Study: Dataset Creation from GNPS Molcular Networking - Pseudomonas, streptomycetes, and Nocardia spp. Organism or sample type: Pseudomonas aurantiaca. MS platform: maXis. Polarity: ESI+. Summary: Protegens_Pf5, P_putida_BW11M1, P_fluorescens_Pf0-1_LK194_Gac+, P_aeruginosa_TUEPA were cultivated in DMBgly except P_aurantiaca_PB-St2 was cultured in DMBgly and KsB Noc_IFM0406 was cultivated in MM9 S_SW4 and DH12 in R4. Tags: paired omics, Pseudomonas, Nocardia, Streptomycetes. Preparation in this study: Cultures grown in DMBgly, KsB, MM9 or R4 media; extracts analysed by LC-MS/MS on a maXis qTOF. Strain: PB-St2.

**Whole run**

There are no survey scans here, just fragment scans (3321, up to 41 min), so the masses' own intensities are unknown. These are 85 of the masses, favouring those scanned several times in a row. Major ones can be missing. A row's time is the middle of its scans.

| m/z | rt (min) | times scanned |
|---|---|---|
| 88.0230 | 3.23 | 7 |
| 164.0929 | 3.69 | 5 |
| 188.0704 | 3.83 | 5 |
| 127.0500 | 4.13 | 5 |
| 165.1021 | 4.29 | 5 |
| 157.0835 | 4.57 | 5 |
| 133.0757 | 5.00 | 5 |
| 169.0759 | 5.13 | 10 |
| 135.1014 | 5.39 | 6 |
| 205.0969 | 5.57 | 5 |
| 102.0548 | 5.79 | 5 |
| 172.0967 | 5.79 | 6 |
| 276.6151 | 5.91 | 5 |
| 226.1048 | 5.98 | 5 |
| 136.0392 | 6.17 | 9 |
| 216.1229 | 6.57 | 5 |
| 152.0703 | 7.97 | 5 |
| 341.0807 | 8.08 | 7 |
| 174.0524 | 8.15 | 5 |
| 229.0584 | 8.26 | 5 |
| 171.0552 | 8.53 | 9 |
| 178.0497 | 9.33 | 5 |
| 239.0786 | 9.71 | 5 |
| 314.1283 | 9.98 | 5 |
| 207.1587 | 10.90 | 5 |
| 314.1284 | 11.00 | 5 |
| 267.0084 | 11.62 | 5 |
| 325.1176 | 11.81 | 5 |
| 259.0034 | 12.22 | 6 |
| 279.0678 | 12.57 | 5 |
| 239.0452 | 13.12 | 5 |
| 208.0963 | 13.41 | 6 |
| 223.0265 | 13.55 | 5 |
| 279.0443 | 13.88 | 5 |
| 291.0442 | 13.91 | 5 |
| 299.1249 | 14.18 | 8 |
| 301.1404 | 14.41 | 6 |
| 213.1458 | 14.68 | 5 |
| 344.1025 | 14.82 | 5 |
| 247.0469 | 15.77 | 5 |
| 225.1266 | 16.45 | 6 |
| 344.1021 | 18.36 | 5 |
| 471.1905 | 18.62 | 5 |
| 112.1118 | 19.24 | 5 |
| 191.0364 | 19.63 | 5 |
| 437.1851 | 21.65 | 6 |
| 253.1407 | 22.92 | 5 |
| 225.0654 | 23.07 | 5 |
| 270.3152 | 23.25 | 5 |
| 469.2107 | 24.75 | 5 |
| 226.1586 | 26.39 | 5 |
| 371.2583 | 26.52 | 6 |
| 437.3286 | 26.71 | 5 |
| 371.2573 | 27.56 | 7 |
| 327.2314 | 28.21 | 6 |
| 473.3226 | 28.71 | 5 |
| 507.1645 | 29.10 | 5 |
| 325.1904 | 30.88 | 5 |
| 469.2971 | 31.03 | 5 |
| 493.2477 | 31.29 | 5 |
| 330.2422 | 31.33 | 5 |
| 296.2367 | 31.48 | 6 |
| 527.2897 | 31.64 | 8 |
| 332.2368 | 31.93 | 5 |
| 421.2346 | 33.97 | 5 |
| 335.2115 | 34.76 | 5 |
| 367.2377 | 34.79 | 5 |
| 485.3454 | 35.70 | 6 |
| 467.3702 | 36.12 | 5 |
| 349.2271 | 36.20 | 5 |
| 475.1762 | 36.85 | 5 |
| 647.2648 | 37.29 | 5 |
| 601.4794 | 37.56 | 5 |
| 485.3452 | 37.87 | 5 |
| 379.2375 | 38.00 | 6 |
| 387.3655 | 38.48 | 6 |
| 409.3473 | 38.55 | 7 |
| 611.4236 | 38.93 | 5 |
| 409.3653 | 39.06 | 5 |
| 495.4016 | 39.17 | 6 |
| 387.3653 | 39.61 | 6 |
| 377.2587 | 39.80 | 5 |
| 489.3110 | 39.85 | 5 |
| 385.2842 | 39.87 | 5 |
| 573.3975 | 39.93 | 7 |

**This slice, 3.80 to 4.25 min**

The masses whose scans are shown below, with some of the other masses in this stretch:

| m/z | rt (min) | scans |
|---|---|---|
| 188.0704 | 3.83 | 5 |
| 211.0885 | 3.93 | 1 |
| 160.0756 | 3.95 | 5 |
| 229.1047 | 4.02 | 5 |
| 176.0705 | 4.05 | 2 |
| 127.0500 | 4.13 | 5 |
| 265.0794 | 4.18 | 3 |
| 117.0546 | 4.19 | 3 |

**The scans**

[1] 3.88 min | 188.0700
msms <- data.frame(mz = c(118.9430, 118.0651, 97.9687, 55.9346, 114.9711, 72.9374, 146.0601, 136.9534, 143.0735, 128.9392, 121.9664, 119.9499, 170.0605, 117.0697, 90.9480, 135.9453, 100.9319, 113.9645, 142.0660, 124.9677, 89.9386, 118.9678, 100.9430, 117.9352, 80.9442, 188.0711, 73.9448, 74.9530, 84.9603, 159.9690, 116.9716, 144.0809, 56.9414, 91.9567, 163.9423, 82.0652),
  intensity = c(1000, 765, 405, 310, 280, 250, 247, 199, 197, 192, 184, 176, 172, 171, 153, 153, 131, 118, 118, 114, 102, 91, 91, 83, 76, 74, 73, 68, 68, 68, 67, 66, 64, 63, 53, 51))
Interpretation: Best ion formula, uncertain: C11H10NO2+. Much of the strong signal is not assigned to this ion.

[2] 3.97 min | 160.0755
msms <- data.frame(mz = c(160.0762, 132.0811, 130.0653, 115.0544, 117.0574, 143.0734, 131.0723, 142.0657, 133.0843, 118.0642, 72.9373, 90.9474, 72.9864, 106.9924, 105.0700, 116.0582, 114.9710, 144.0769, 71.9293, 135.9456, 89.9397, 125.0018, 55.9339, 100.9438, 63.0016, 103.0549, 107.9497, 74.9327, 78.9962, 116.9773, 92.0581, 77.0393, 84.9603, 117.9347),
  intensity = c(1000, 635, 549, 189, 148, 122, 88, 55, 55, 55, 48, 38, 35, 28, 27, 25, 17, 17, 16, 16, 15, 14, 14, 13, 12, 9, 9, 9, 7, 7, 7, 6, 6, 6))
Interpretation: Ion formula C10H10NO+; adduct and structure open. (p = 1.00).
Annotated peaks: 105.0700 = C8H9+ (loss of C2HNO); 115.0544 = C9H7+ (loss of CH3NO); 117.0574 = C8H7N+•; 130.0653 = C9H8N+ (loss of CH2O); 131.0723 = C9H9N+•; 132.0811 = C9H10N+ (loss of CO); 142.0657 = C10H8N+ (loss of H2O); 143.0734 = C10H9N+•; 160.0762 = C10H10NO+ (precursor)

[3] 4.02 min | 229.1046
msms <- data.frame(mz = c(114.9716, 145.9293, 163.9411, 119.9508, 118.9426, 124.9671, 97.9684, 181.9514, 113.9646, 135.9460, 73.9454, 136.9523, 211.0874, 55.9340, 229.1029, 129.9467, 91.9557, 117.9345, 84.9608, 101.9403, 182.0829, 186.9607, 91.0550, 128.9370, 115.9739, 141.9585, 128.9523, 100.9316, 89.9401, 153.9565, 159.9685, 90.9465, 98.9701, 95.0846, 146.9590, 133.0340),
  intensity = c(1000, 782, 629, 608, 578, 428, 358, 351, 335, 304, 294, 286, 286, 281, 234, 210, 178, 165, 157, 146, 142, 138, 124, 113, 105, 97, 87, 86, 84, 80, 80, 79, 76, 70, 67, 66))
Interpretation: Reads as inorganic or metal-containing ion. (p = 0.80)

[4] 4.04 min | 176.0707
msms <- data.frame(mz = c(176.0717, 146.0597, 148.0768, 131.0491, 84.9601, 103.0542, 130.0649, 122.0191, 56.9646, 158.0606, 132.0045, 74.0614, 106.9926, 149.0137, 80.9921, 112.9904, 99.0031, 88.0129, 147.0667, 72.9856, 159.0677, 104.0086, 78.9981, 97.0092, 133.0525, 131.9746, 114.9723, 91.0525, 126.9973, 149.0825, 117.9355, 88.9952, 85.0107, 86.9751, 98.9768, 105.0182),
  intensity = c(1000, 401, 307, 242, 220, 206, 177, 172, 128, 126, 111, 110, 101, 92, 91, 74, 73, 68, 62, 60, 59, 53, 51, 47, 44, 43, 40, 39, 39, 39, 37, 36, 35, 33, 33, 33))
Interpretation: Likely formula C10H9NO2 ([M+H]+, ion C10H10NO2+).

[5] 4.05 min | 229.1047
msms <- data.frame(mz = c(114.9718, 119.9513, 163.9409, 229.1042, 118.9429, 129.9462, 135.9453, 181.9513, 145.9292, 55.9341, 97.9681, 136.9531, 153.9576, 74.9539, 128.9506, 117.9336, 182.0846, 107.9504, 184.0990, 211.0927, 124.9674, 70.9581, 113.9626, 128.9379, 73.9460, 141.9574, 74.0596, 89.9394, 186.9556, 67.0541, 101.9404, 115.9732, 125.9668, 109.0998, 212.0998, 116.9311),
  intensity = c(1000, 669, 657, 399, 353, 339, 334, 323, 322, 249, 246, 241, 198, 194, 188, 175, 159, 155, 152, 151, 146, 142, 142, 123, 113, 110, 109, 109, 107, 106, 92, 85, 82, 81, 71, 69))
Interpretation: Reads as inorganic or metal-containing ion. (p = 0.80)

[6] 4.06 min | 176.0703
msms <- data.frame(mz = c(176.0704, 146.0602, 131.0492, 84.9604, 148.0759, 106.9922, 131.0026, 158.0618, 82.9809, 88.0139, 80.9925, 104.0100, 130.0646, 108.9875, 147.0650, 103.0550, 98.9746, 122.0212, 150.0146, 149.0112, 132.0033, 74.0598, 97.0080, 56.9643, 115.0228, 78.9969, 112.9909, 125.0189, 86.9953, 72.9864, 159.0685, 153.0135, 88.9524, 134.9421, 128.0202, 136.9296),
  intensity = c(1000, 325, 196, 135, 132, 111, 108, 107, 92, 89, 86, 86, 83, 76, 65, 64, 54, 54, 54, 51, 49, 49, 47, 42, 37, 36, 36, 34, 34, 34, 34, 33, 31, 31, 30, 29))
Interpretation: Likely formula C10H9NO2 ([M+H]+, ion C10H10NO2+).

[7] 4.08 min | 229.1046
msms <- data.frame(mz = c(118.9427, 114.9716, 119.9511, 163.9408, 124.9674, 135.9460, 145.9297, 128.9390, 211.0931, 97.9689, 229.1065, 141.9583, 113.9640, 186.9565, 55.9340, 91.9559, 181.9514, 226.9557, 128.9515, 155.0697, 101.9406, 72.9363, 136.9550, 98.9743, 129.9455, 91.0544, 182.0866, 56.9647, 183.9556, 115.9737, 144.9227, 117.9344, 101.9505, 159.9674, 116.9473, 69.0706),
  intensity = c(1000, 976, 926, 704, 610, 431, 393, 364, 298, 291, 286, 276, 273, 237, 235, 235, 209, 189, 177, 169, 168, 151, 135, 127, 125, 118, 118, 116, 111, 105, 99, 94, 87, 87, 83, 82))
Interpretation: Reads as inorganic or metal-containing ion. (p = 0.80)

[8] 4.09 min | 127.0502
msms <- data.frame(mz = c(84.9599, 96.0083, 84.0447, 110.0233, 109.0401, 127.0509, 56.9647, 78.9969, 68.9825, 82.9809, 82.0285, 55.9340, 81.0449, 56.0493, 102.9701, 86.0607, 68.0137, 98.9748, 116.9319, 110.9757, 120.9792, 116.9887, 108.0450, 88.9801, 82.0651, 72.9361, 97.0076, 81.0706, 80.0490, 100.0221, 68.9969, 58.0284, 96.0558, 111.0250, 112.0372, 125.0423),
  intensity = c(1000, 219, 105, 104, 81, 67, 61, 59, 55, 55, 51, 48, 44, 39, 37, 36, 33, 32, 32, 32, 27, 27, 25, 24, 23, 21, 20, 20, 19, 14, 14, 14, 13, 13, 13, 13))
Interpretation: Likely formula C5H6N2O2 ([M+H]+, ion C5H7N2O2+). Much of the strong signal is not assigned to this ion.

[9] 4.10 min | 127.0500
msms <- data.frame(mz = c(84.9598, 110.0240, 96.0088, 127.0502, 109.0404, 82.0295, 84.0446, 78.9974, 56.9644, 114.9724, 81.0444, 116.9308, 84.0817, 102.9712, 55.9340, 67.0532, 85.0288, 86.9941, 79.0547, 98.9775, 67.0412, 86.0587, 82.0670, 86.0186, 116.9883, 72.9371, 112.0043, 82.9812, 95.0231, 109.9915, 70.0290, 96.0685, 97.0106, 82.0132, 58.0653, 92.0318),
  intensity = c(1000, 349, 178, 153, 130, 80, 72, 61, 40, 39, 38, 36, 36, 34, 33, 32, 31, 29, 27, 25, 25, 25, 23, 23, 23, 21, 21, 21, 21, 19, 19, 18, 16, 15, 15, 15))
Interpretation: Likely formula C5H6N2O2 ([M+H]+, ion C5H7N2O2+). Much of the strong signal is not assigned to this ion.

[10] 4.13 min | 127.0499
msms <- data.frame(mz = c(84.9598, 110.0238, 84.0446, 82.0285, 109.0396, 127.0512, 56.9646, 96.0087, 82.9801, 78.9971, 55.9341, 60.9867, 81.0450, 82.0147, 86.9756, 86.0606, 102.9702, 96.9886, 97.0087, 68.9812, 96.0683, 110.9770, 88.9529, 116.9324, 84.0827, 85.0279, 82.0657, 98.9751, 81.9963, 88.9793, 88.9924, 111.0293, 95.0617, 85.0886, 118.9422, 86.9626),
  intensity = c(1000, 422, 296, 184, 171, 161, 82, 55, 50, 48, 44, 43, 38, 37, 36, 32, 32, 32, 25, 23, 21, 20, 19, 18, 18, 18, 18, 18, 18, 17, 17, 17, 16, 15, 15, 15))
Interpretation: Likely formula C5H6N2O2 ([M+H]+, ion C5H7N2O2+). (p = 0.99). Class: Diazines.
Structure candidates for C5H6N2O2 [M+H]+, most likely first: 2-hydroxy-3-methylpyrimidin-4-one, Cn1c(=O)cc[nH]c1=O 8%; Thymine, Cc1cnc(O)nc1O 8%; other 84%
Annotated peaks: 82.0285 = C4H4NO+ (loss of CH3NO); 84.0446 = C4H6NO+ (loss of HNCO); 96.0087 = C4H2NO2+ (loss of CH5N); 109.0396 = C5H5N2O+ (loss of H2O); 110.0238 = C5H4NO2+ (loss of NH3); 127.0512 = C5H7N2O2+ (precursor)

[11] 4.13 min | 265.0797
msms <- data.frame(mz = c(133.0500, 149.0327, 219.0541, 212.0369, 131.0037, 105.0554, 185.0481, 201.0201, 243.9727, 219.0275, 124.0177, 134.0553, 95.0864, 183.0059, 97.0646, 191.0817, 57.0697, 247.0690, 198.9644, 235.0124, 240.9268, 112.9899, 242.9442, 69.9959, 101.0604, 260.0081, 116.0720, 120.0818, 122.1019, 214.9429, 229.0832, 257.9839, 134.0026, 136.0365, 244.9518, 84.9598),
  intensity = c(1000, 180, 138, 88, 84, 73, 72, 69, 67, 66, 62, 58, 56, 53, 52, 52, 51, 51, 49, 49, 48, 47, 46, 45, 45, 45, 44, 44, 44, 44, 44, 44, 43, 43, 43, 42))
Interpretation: By mass alone: 105.0554 C4H9O3+, 57.0697 C4H9+. Ranked ion formulas (unconfirmed): C12H13N2O5+ 0.46. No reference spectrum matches.

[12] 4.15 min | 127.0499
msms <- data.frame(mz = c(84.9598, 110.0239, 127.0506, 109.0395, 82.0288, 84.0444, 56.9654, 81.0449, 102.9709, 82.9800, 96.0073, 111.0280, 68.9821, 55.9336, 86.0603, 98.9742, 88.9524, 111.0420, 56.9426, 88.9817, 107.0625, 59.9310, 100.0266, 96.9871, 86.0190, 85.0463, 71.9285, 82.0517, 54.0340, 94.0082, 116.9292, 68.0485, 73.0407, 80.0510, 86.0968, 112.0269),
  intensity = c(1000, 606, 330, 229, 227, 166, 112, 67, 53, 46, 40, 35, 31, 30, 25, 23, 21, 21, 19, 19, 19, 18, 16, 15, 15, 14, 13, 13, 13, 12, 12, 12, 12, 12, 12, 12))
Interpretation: Likely formula C5H6N2O2 ([M+H]+, ion C5H7N2O2+). (p = 0.99).
Structure candidates for C5H6N2O2 [M+H]+, most likely first: 2-hydroxy-3-methylpyrimidin-4-one, Cn1c(=O)cc[nH]c1=O 8%; Thymine, Cc1cnc(O)nc1O 8%; other 84%
Annotated peaks: 81.0449 = C4H5N2+ (loss of CH2O2); 82.0288 = C4H4NO+ (loss of CH3NO); 84.0444 = C4H6NO+ (loss of HNCO); 96.0073 = C4H2NO2+ (loss of CH5N); 109.0395 = C5H5N2O+ (loss of H2O); 110.0239 = C5H4NO2+ (loss of NH3); 127.0506 = C5H7N2O2+ (precursor)

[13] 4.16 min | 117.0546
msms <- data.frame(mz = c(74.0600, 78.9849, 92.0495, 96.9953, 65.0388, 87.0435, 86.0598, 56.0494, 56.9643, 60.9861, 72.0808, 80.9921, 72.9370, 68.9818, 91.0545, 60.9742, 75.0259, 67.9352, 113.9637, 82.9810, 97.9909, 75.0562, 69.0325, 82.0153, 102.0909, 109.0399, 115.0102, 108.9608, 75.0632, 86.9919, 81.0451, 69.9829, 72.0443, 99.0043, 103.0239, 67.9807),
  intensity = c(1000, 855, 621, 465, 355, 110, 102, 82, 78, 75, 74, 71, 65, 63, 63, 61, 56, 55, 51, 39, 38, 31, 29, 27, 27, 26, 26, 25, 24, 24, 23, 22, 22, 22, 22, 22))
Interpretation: Best ion formula, uncertain: C5H9O3+. This spectrum alone may not be enough to confirm it. Much of the strong signal is not assigned to this ion.

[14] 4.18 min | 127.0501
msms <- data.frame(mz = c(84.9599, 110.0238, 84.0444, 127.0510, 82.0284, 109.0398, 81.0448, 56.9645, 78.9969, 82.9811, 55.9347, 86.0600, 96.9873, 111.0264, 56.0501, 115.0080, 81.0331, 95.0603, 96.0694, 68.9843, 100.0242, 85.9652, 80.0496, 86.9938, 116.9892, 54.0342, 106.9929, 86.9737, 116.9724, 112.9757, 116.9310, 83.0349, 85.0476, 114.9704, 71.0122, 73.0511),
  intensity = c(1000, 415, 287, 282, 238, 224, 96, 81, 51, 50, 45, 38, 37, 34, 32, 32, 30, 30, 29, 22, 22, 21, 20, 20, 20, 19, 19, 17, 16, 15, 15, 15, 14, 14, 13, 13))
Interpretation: Likely formula C5H6N2O2 ([M+H]+, ion C5H7N2O2+). (p = 0.96).
Structure candidates for C5H6N2O2 [M+H]+, most likely first: 2-hydroxy-3-methylpyrimidin-4-one, Cn1c(=O)cc[nH]c1=O 8%; Thymine, Cc1cnc(O)nc1O 8%; other 84%
Annotated peaks: 81.0448 = C4H5N2+ (loss of CH2O2); 82.0284 = C4H4NO+ (loss of CH3NO); 84.0444 = C4H6NO+ (loss of HNCO); 109.0398 = C5H5N2O+ (loss of H2O); 110.0238 = C5H4NO2+ (loss of NH3); 127.0510 = C5H7N2O2+ (precursor)

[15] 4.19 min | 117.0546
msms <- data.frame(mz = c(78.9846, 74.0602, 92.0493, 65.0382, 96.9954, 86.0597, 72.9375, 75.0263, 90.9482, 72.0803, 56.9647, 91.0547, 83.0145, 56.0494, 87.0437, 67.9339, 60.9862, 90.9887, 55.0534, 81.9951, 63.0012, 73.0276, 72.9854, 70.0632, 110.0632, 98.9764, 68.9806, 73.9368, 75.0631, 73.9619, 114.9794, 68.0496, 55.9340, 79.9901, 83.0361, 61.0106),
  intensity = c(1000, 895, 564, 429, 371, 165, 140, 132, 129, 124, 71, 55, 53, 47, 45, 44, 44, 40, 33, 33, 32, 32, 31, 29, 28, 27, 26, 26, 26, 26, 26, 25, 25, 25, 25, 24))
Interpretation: Best ion formula, uncertain: C5H9O3+. This spectrum alone may not be enough to confirm it. Much of the strong signal is not assigned to this ion.

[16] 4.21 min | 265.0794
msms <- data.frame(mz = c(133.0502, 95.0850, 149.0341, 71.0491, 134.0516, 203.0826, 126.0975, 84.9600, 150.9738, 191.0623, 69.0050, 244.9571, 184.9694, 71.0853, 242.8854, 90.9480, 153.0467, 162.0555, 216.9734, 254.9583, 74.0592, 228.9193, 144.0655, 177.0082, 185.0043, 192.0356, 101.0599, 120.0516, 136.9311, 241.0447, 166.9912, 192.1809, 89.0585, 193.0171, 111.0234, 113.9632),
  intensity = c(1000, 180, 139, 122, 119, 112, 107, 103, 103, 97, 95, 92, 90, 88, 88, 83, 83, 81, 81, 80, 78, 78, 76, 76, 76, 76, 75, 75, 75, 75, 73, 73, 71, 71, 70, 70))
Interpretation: By mass alone: 144.0655 C6H10NO3+, 95.0850 C7H11+, 74.0592 C3H8NO+, 71.0853 C5H11+. No confident formula. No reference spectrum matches.

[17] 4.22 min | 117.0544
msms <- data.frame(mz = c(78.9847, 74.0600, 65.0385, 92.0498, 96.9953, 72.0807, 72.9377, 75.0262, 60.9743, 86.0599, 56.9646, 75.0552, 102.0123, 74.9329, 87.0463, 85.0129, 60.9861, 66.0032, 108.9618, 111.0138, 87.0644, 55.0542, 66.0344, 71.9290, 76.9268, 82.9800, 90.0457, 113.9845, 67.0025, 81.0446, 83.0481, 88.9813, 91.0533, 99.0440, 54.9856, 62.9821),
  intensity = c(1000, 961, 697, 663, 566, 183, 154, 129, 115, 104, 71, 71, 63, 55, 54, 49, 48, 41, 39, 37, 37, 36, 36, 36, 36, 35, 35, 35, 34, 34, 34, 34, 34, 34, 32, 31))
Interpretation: Best ion formula, uncertain: C5H9O3+. This spectrum alone may not be enough to confirm it. Much of the strong signal is not assigned to this ion.

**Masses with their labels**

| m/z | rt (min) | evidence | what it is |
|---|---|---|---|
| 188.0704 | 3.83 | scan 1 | tentatively C11H10NO2+ (the spectrum may be mixed) |
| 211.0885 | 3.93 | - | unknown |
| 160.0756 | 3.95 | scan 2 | C10H10NO+ |
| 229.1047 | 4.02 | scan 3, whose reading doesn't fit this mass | unknown |
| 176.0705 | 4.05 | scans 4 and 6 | probably C10H9NO2 [M+H]+ |
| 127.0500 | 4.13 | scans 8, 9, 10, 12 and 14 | probably C5H6N2O2 [M+H]+ (the spectrum may be mixed) |
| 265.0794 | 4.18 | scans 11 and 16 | unknown |
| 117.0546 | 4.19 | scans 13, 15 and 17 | tentatively C5H9O3+ (the spectrum may be mixed) |